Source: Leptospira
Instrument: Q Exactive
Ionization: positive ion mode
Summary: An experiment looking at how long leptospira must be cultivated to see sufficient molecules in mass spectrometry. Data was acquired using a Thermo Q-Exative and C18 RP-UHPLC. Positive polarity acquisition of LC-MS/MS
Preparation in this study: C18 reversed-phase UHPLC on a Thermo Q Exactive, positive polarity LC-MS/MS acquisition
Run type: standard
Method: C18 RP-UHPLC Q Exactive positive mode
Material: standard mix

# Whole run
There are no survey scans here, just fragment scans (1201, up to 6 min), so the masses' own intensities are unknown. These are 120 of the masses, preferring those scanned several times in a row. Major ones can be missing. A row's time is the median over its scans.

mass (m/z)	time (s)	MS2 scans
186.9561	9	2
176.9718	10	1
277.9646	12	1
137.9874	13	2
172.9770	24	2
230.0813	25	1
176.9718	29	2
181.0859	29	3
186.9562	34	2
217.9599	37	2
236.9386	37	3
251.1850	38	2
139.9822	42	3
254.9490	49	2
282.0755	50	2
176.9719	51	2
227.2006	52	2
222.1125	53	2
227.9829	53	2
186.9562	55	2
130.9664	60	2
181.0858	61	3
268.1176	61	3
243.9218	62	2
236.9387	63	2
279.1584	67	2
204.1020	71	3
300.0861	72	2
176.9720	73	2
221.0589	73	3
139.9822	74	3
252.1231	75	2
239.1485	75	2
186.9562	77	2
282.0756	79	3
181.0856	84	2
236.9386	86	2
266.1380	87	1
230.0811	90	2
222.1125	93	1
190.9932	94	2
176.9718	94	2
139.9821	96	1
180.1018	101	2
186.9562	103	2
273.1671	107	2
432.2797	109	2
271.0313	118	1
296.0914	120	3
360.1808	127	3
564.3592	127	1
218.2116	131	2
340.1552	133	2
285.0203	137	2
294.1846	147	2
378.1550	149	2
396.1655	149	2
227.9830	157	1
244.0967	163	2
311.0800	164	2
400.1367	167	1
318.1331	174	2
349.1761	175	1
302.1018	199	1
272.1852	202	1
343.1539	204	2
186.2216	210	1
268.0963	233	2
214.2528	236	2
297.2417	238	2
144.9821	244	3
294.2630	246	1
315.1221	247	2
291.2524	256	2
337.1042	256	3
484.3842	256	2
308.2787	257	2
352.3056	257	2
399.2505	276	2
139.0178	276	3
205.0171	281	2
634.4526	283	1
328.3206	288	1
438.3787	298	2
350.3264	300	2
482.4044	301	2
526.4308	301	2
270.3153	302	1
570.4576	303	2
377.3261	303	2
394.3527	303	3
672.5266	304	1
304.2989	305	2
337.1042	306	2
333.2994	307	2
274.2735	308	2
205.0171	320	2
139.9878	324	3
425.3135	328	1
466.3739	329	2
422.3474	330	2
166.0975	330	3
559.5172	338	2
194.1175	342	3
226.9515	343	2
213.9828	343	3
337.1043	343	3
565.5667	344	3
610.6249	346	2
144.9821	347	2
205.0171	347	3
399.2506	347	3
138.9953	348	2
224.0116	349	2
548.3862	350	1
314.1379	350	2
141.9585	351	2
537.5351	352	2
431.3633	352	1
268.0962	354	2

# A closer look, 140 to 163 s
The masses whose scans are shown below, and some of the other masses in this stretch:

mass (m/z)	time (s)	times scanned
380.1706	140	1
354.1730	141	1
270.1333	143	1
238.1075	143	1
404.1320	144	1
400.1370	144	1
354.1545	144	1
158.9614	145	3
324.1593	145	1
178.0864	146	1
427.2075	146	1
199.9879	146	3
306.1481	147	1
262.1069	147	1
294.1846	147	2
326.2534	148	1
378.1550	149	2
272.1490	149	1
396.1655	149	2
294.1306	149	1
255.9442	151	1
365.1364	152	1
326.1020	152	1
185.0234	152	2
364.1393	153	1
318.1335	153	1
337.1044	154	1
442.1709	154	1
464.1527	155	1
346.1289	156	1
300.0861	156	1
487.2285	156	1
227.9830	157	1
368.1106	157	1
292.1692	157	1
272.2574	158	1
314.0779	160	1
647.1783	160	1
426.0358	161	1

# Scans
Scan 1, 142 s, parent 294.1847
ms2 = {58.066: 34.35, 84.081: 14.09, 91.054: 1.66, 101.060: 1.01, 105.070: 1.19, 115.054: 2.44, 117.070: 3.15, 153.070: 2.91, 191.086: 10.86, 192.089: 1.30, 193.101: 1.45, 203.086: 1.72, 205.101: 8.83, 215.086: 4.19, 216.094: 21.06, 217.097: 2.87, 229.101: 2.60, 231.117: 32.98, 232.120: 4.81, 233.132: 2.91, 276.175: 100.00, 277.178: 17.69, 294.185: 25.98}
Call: [M+H]+ of C20H23NO, probably E-10-Hydroxyamitriptyline, CN(C)CCC=C1c2ccccc2CC(O)c2ccccc21. Likely class: Dibenzocycloheptenes.
Chance of each structure for C20H23NO [M+H]+: E-10-Hydroxyamitriptyline, CN(C)CCC=C1c2ccccc2CC(O)c2ccccc21 0.73; CN(C)CCCC1(O)c2ccccc2C=Cc2ccccc21 0.05; not listed 0.22
Peak assignments: 58.066 C3H8N+ dimethyliminium; 84.081 C5H10N+; 191.086 C15H11+; 205.101 C16H13+ (loss of C4H11NO); 216.094 C17H12+•; 231.117 C18H15+; 276.175 C20H22N+ (loss of H2O); 294.185 C20H24NO+ precursor

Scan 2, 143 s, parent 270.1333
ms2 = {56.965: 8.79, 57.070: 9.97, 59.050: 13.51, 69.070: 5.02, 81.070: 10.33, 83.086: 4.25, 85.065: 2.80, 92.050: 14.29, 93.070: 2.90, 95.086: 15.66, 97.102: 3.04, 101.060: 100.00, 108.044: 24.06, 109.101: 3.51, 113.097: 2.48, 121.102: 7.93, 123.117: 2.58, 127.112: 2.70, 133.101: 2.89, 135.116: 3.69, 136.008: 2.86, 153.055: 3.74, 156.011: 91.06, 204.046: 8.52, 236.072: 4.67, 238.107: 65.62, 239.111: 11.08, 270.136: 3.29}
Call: Ion C13H20NO5+, likely [M+H]+ of C13H19NO5; structure open.
Peak assignments: 57.070 C4H9+; 59.050 C3H7O+; 69.070 C5H9+; 81.070 C6H9+; 83.086 C6H11+; 92.050 C6H6N+; 95.086 C7H11+; 101.060 C5H9O2+; 108.044 C6H6NO+; 121.102 C9H13+; 238.107 C12H16NO4+ (loss of CH4O); 270.136 C13H20NO5+ precursor

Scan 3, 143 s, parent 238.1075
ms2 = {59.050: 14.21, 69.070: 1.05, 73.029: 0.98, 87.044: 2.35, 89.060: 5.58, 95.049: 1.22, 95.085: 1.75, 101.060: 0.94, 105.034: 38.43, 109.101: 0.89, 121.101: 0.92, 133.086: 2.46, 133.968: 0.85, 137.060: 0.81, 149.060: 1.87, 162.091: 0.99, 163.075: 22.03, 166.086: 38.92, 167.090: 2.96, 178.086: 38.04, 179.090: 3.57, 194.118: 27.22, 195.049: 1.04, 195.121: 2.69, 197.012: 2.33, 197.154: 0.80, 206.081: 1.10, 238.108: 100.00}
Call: Ion C12H16NO4+, likely [M+H]+ of C12H15NO4; structure open.
Peak assignments: 59.050 C3H7O+; 87.044 C4H7O2+; 89.060 C4H9O2+; 95.085 C7H11+; 105.034 C7H5O+; 133.086 C6H13O3+; 149.060 C9H9O2+ (loss of C3H7NO2); 163.075 C10H11O2+ (loss of C2H5NO2); 166.086 C9H12NO2+ (loss of C3H4O2); 178.086 C10H12NO2+ (loss of C2H4O2); 194.118 C11H16NO2+ (loss of CO2); 238.108 C12H16NO4+ precursor

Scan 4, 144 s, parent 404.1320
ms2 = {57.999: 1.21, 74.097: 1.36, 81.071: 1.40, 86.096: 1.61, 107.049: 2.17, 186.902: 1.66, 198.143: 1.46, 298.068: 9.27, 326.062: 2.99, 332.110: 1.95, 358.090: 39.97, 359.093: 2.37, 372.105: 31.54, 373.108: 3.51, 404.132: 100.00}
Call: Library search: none. Tentative formulas, best first: C24H22NO3S+ 0.27. Precursor loses CH4O to 372.105, C2H6O to 358.090.

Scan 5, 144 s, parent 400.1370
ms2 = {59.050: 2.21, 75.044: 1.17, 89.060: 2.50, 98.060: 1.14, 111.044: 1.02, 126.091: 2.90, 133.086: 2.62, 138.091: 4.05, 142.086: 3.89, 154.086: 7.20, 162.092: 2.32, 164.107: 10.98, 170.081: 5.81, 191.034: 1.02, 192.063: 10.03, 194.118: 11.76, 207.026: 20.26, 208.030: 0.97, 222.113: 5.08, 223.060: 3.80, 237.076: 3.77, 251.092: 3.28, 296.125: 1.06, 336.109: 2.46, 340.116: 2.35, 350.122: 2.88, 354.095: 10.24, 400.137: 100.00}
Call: Best ion formula, uncertain: C19H23NNaO7+. This ion alone may not settle the call.
Peak assignments: 59.050 C3H7O+; 75.044 C3H7O2+; 89.060 C4H9O2+; 98.060 C5H8NO+; 111.044 C6H7O2+; 126.091 C7H12NO+; 133.086 C6H13O3+; 138.091 C8H12NO+; 142.086 C7H12NO2+; 154.086 C8H12NO2+; 162.092 C10H12NO+; 164.107 C10H14NO+; 170.081 C8H12NO3+; 191.034 C10H7O4+; 192.063 C8H11NNaO3+; 194.118 C11H16NO2+; 207.026 C8H8NaO5+; 222.113 C12H16NO3+; 223.060 C11H11O5+; 237.076 C12H13O5+; 251.092 C13H15O5+; 296.125 C16H19NNaO3+; 336.109 C16H18NO7+ (loss of C3H5Na); 340.116 C17H19NNaO5+ (loss of C2H4O2); 354.095 C17H17NNaO6+ (loss of C2H6O); 400.137 C19H23NNaO7+ precursor

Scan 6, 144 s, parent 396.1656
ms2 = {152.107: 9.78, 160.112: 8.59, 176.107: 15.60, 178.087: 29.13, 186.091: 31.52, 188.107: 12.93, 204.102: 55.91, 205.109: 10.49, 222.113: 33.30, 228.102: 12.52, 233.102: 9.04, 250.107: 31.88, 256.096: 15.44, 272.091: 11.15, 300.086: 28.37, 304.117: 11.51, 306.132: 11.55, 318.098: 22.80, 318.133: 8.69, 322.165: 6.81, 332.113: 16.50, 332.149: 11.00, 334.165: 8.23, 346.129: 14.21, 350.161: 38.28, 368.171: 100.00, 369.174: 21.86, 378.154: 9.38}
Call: Ion C19H26NO8+, likely [M+H]+ of C19H25NO8; structure open.
Peak assignments: 152.107 C9H14NO+; 160.112 C11H14N+; 176.107 C11H14NO+; 178.087 C10H12NO2+; 186.091 C12H12NO+; 188.107 C12H14NO+; 204.102 C12H14NO2+; 205.109 C12H15NO2+•; 222.113 C12H16NO3+; 228.102 C14H14NO2+; 233.102 C10H17O6+; 250.107 C13H16NO4+; 300.086 C16H14NO5+; 304.117 C16H18NO5+ (loss of C3H8O3); 318.098 C16H16NO6+; 318.133 C17H20NO5+ (loss of C2H6O3); 322.165 C17H24NO5+ (loss of C2H2O3); 332.113 C17H18NO6+; 332.149 C18H22NO5+ (loss of CH2O2 + H2O); 334.165 C18H24NO5+ (loss of CH2O3); 346.129 C18H20NO6+; 350.161 C18H24NO6+ (loss of CH2O2); 368.171 C18H26NO7+ (loss of CO); 378.154 C19H24NO7+ (loss of H2O)

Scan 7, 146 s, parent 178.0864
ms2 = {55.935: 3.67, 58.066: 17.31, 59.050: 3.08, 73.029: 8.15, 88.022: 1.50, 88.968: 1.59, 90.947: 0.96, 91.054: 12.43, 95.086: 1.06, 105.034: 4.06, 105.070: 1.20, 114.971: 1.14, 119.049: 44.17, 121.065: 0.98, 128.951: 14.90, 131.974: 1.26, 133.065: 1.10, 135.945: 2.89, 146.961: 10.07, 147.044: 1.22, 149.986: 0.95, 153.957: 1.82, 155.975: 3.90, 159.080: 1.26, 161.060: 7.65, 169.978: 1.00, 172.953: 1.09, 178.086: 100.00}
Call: Ion C10H12NO2+, likely [M+H]+ of C10H11NO2; structure open.
Chance of each structure for C10H13NO3 [M+H-H2O]+: N-Acetyldopamine, CC(=O)NCCc1ccc(O)c(O)c1 0.10; not listed 0.90
Peak assignments: 58.066 C3H8N+; 59.050 C3H7O+; 73.029 C3H5O2+; 91.054 C7H7+ (loss of C3H5NO2); 105.034 C7H5O+ (loss of C3H7NO); 119.049 C8H7O+ (loss of C2H5NO); 161.060 C10H9O2+ (loss of NH3); 178.086 C10H12NO2+ precursor

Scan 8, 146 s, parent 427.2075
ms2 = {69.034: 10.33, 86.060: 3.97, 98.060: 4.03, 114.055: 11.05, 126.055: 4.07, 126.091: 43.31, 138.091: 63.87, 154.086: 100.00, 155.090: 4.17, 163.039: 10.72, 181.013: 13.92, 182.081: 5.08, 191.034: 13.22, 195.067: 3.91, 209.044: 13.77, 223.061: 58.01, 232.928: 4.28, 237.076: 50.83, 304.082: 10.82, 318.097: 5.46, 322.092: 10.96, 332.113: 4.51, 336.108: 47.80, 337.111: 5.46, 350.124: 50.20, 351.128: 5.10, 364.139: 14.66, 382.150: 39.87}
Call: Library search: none. Tentative formulas, best first: C20H31N2O8+ 0.25. Precursor loses C2H7N to 382.150. Fragments with one fitting formula: 154.086 C8H12NO2+, 126.091 C7H12NO+, 114.055 C5H8NO2+, 69.034 C4H5O+.

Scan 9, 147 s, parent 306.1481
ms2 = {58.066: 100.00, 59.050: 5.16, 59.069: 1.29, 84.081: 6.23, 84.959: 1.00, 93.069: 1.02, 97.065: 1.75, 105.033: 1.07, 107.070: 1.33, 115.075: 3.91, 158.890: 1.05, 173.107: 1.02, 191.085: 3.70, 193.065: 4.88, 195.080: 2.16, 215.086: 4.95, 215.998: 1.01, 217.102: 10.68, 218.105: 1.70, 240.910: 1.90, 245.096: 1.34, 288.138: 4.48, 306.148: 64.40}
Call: Best ion formula, uncertain: C20H20NO2+.
Peak assignments: 58.066 C3H8N+; 59.050 C3H7O+; 84.081 C5H10N+; 193.065 C14H9O+; 215.086 C17H11+ (loss of C3H9NO2); 217.102 C17H13+ (loss of C3H7NO2); 288.138 C20H18NO+ (loss of H2O); 306.148 C20H20NO2+ precursor

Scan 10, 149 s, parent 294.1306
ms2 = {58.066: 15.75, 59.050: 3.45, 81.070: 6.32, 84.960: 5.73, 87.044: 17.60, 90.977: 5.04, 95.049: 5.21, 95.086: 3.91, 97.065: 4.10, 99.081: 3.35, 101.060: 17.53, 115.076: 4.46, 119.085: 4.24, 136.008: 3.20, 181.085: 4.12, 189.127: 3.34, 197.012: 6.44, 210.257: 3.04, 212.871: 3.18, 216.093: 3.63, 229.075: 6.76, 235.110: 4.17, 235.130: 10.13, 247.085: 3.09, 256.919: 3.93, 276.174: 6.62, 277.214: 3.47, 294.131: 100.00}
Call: Ion C13H21NNaO5+, likely [M+Na]+ of C13H21NO5; structure open. This ion alone may not settle the call.
Peak assignments: 58.066 C3H8N+; 59.050 C3H7O+; 81.070 C6H9+; 87.044 C4H7O2+; 95.049 C6H7O+; 95.086 C7H11+; 97.065 C6H9O+; 99.081 C6H11O+; 101.060 C5H9O2+; 115.076 C6H11O2+; 119.085 C9H11+; 181.085 C10H13O3+; 235.130 C12H20NaO3+ (loss of CHNO2); 294.131 C13H21NNaO5+ precursor

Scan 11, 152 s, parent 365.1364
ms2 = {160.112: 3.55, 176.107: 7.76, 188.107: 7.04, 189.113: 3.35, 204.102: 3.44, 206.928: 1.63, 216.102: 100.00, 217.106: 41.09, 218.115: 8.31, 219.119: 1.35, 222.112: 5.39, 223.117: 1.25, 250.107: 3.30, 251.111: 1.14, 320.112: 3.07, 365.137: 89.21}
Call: Best ion formula, uncertain: C20H22NaO5+. This ion alone may not settle the call.

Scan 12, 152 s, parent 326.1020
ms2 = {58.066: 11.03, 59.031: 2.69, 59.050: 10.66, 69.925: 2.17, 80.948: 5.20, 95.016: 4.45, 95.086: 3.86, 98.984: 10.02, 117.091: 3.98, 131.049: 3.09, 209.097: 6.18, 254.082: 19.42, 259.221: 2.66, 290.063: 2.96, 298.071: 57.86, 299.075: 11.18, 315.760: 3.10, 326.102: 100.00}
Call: Ion C18H16NO5+, likely [M+H]+ of C18H15NO5; structure open.
Peak assignments: 58.066 C3H8N+; 59.050 C3H7O+; 131.049 C9H7O+; 209.097 C15H13O+; 254.082 C15H12NO3+ (loss of C3H4O2); 298.071 C16H12NO5+ (loss of C2H4); 326.102 C18H16NO5+ precursor

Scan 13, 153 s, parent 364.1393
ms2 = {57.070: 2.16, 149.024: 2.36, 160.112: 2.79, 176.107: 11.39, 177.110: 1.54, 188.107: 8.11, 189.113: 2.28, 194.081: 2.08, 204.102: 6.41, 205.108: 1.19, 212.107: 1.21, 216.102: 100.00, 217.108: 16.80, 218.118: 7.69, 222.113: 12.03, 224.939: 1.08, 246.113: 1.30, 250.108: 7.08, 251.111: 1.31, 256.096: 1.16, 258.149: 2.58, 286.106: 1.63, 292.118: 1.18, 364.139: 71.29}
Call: Best ion formula, uncertain: C18H22NO7+. This ion alone may not settle the call.
Peak assignments: 176.107 C11H14NO+; 188.107 C12H14NO+; 204.102 C12H14NO2+; 216.102 C13H14NO2+; 218.118 C13H16NO2+; 222.113 C12H16NO3+; 250.108 C13H16NO4+; 364.139 C18H22NO7+ precursor

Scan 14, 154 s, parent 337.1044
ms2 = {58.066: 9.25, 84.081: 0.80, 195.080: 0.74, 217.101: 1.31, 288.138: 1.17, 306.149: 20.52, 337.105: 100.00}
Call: Composition C18H18NaO5+; not identified further. This ion alone may not settle the call.

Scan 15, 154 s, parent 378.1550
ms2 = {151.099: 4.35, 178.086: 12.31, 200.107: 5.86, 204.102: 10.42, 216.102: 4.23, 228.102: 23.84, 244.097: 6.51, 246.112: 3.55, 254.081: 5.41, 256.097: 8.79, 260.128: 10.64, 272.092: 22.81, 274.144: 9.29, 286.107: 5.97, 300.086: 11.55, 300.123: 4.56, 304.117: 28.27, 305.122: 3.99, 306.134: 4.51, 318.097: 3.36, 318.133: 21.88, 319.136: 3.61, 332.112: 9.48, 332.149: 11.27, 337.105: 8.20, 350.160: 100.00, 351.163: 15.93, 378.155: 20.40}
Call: Elutes with scan 6, and together they fit one molecule, C19H25NO8, as [M+H]+ there and [M+H-H2O]+ here. That would make the ion C19H24NO7+.
Peak assignments: 178.086 C10H12NO2+; 200.107 C13H14NO+; 204.102 C12H14NO2+; 216.102 C13H14NO2+; 228.102 C14H14NO2+; 244.097 C14H14NO3+; 256.097 C15H14NO3+; 260.128 C15H18NO3+; 272.092 C15H14NO4+; 274.144 C16H20NO3+; 286.107 C16H16NO4+ (loss of C3H8O3); 300.086 C16H14NO5+; 300.123 C17H18NO4+ (loss of C2H6O3); 304.117 C16H18NO5+ (loss of C3H6O2); 306.134 C16H20NO5+ (loss of C3H4O2); 318.133 C17H20NO5+ (loss of C2H4O2); 332.112 C17H18NO6+ (loss of C2H6O); 332.149 C18H22NO5+ (loss of CH2O2); 350.160 C18H24NO6+ (loss of CO); 378.155 C19H24NO7+ precursor

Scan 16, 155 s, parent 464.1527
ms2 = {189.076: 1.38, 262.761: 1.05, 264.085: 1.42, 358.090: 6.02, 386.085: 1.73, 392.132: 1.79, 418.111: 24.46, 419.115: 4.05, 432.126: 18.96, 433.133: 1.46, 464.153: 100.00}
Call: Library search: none. Tentative formulas, best first: C20H27NNaO10+ 0.31; C26H26NO5S+ 0.14; C15H31NO13P+ 0.11. Precursor loses CH4O to 432.126, C2H6O to 418.111.

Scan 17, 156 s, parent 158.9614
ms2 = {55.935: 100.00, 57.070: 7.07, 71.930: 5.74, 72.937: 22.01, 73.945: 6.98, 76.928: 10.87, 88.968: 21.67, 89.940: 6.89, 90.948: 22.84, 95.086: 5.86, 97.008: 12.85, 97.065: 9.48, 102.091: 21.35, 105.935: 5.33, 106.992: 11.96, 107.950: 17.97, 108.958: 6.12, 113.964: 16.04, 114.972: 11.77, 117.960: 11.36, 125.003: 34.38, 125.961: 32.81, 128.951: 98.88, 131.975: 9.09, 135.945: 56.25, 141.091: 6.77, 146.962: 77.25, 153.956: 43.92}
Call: Likely salt cluster ion.

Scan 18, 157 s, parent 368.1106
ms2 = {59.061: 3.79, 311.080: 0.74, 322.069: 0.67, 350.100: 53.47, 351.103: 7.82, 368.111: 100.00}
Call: Ion C18H19NNaO6+, likely [M+Na]+ of C18H19NO6; structure open. This ion alone may not settle the call.
Peak assignments: 350.100 C18H17NNaO5+ (loss of H2O); 368.111 C18H19NNaO6+ precursor

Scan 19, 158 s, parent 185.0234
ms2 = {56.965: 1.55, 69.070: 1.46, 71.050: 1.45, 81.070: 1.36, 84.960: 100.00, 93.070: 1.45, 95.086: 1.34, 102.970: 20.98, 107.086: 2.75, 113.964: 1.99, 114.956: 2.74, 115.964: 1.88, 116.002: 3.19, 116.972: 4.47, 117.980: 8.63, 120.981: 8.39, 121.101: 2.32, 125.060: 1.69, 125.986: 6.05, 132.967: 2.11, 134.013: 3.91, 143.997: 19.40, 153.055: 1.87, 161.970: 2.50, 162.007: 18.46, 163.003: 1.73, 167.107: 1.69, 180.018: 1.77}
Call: Probably not a sample metabolite as such: calcium adduct ion, CaC5H9N2O3+.

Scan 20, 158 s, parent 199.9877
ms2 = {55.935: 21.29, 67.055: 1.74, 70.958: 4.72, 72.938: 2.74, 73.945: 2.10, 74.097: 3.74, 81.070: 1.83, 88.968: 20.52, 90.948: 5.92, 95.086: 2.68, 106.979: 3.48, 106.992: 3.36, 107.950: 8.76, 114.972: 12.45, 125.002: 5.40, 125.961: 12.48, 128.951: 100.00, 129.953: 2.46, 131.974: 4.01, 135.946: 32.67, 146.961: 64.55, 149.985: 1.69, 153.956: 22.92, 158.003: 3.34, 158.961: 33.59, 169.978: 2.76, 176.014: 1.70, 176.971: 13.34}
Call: Likely inorganic or metal-containing ion.

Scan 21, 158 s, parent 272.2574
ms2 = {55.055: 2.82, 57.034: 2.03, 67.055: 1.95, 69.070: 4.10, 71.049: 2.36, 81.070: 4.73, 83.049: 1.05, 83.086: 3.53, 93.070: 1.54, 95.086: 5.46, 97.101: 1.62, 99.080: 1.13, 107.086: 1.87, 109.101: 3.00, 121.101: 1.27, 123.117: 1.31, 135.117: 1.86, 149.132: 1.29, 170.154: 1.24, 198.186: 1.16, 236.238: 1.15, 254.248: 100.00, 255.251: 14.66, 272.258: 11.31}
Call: Ion C16H34NO2+, likely [M+H]+ of C16H33NO2; structure open.
Peak assignments: 69.070 C5H9+; 81.070 C6H9+; 95.086 C7H11+; 254.248 C16H32NO+ (loss of H2O); 272.258 C16H34NO2+ precursor

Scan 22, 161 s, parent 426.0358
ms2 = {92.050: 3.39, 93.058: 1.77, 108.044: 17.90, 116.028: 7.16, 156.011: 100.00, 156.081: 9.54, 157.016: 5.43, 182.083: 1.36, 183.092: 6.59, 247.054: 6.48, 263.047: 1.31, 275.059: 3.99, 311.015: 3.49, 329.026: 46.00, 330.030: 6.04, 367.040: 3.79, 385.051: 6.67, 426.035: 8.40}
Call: Ion C15H16N5O4S3+, likely [M+H]+ of C15H15N5O4S3; structure open.
Chance of each structure for C15H15N5O4S3 [M+H]+: Cc1nnc(NS(=O)(=O)c2ccc(NS(=O)(=O)c3ccc(N)cc3)cc2)s1 (in silico) 0.22; not listed 0.78
Peak assignments: 108.044 C6H6NO+; 116.028 C3H6N3S+; 156.011 C6H6NO2S+; 156.081 C11H10N+; 247.054 C12H11N2O2S+; 329.026 C10H11N5O4S2+•; 426.035 C15H16N5O4S3+ precursor

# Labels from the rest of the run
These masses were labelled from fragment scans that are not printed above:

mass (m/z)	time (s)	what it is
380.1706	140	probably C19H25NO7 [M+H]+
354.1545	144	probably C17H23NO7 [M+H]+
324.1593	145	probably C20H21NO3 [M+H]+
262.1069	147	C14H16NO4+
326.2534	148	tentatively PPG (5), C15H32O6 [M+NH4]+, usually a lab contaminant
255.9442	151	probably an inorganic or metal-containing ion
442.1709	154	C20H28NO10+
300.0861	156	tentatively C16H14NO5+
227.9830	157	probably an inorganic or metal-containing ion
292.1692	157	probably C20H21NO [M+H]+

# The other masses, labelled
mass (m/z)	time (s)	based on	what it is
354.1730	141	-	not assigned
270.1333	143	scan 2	probably C13H19NO5 [M+H]+
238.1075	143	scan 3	probably C12H15NO4 [M+H]+
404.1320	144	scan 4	not assigned
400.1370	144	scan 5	tentatively C19H23NNaO7+
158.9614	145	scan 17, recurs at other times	probably a salt cluster ion (perhaps background, or a peak's tail)
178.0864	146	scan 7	probably C10H11NO2 [M+H]+
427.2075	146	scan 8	not assigned
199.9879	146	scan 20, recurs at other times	probably an inorganic or metal-containing ion (perhaps background, or a peak's tail)
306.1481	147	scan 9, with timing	probably [M+H-H2O]+ of the molecule that gives 324.1593 (C20H21NO3)
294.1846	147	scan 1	likely E-10-Hydroxyamitriptyline, C20H23NO [M+H]+
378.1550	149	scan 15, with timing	probably [M+H-H2O]+ of the molecule that gives 396.1655 (C19H25NO8)
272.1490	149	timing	probably [M+H]+ of the molecule that gives 294.1306 (C13H21NO5)
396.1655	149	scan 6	probably C19H25NO8 [M+H]+
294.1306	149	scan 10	probably C13H21NO5 [M+Na]+
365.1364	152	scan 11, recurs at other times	tentatively C20H22NaO5+ (perhaps background, or a peak's tail)
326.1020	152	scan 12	probably C18H15NO5 [M+H]+
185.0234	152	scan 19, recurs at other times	probably a calcium adduct ion (perhaps background, or a peak's tail)
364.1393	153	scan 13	tentatively C18H22NO7+
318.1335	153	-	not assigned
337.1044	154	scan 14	probably C18H18NaO5+
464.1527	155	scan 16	not assigned
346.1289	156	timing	probably [M+H]+ of the molecule that gives 368.1106 (C18H19NO6)
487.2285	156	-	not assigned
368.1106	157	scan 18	probably C18H19NO6 [M+Na]+
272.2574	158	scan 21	probably C16H33NO2 [M+H]+
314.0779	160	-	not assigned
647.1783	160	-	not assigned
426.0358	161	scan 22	probably C15H15N5O4S3 [M+H]+

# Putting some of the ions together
- At 145 s, 2 masses probably come from one molecule, C20H21NO3: 324.1593 [M+H]+ and 306.1481 [M+H-H2O]+.
- At 149 s, 2 masses probably come from one molecule, C19H25NO8: 396.1655 [M+H]+ and 378.1550 [M+H-H2O]+.
- At 149 s, 2 masses probably come from one molecule, C13H21NO5: 294.1306 [M+Na]+ and 272.1490 [M+H]+.
- At 157 s, 2 masses probably come from one molecule, C18H19NO6: 368.1106 [M+Na]+ and 346.1289 [M+H]+.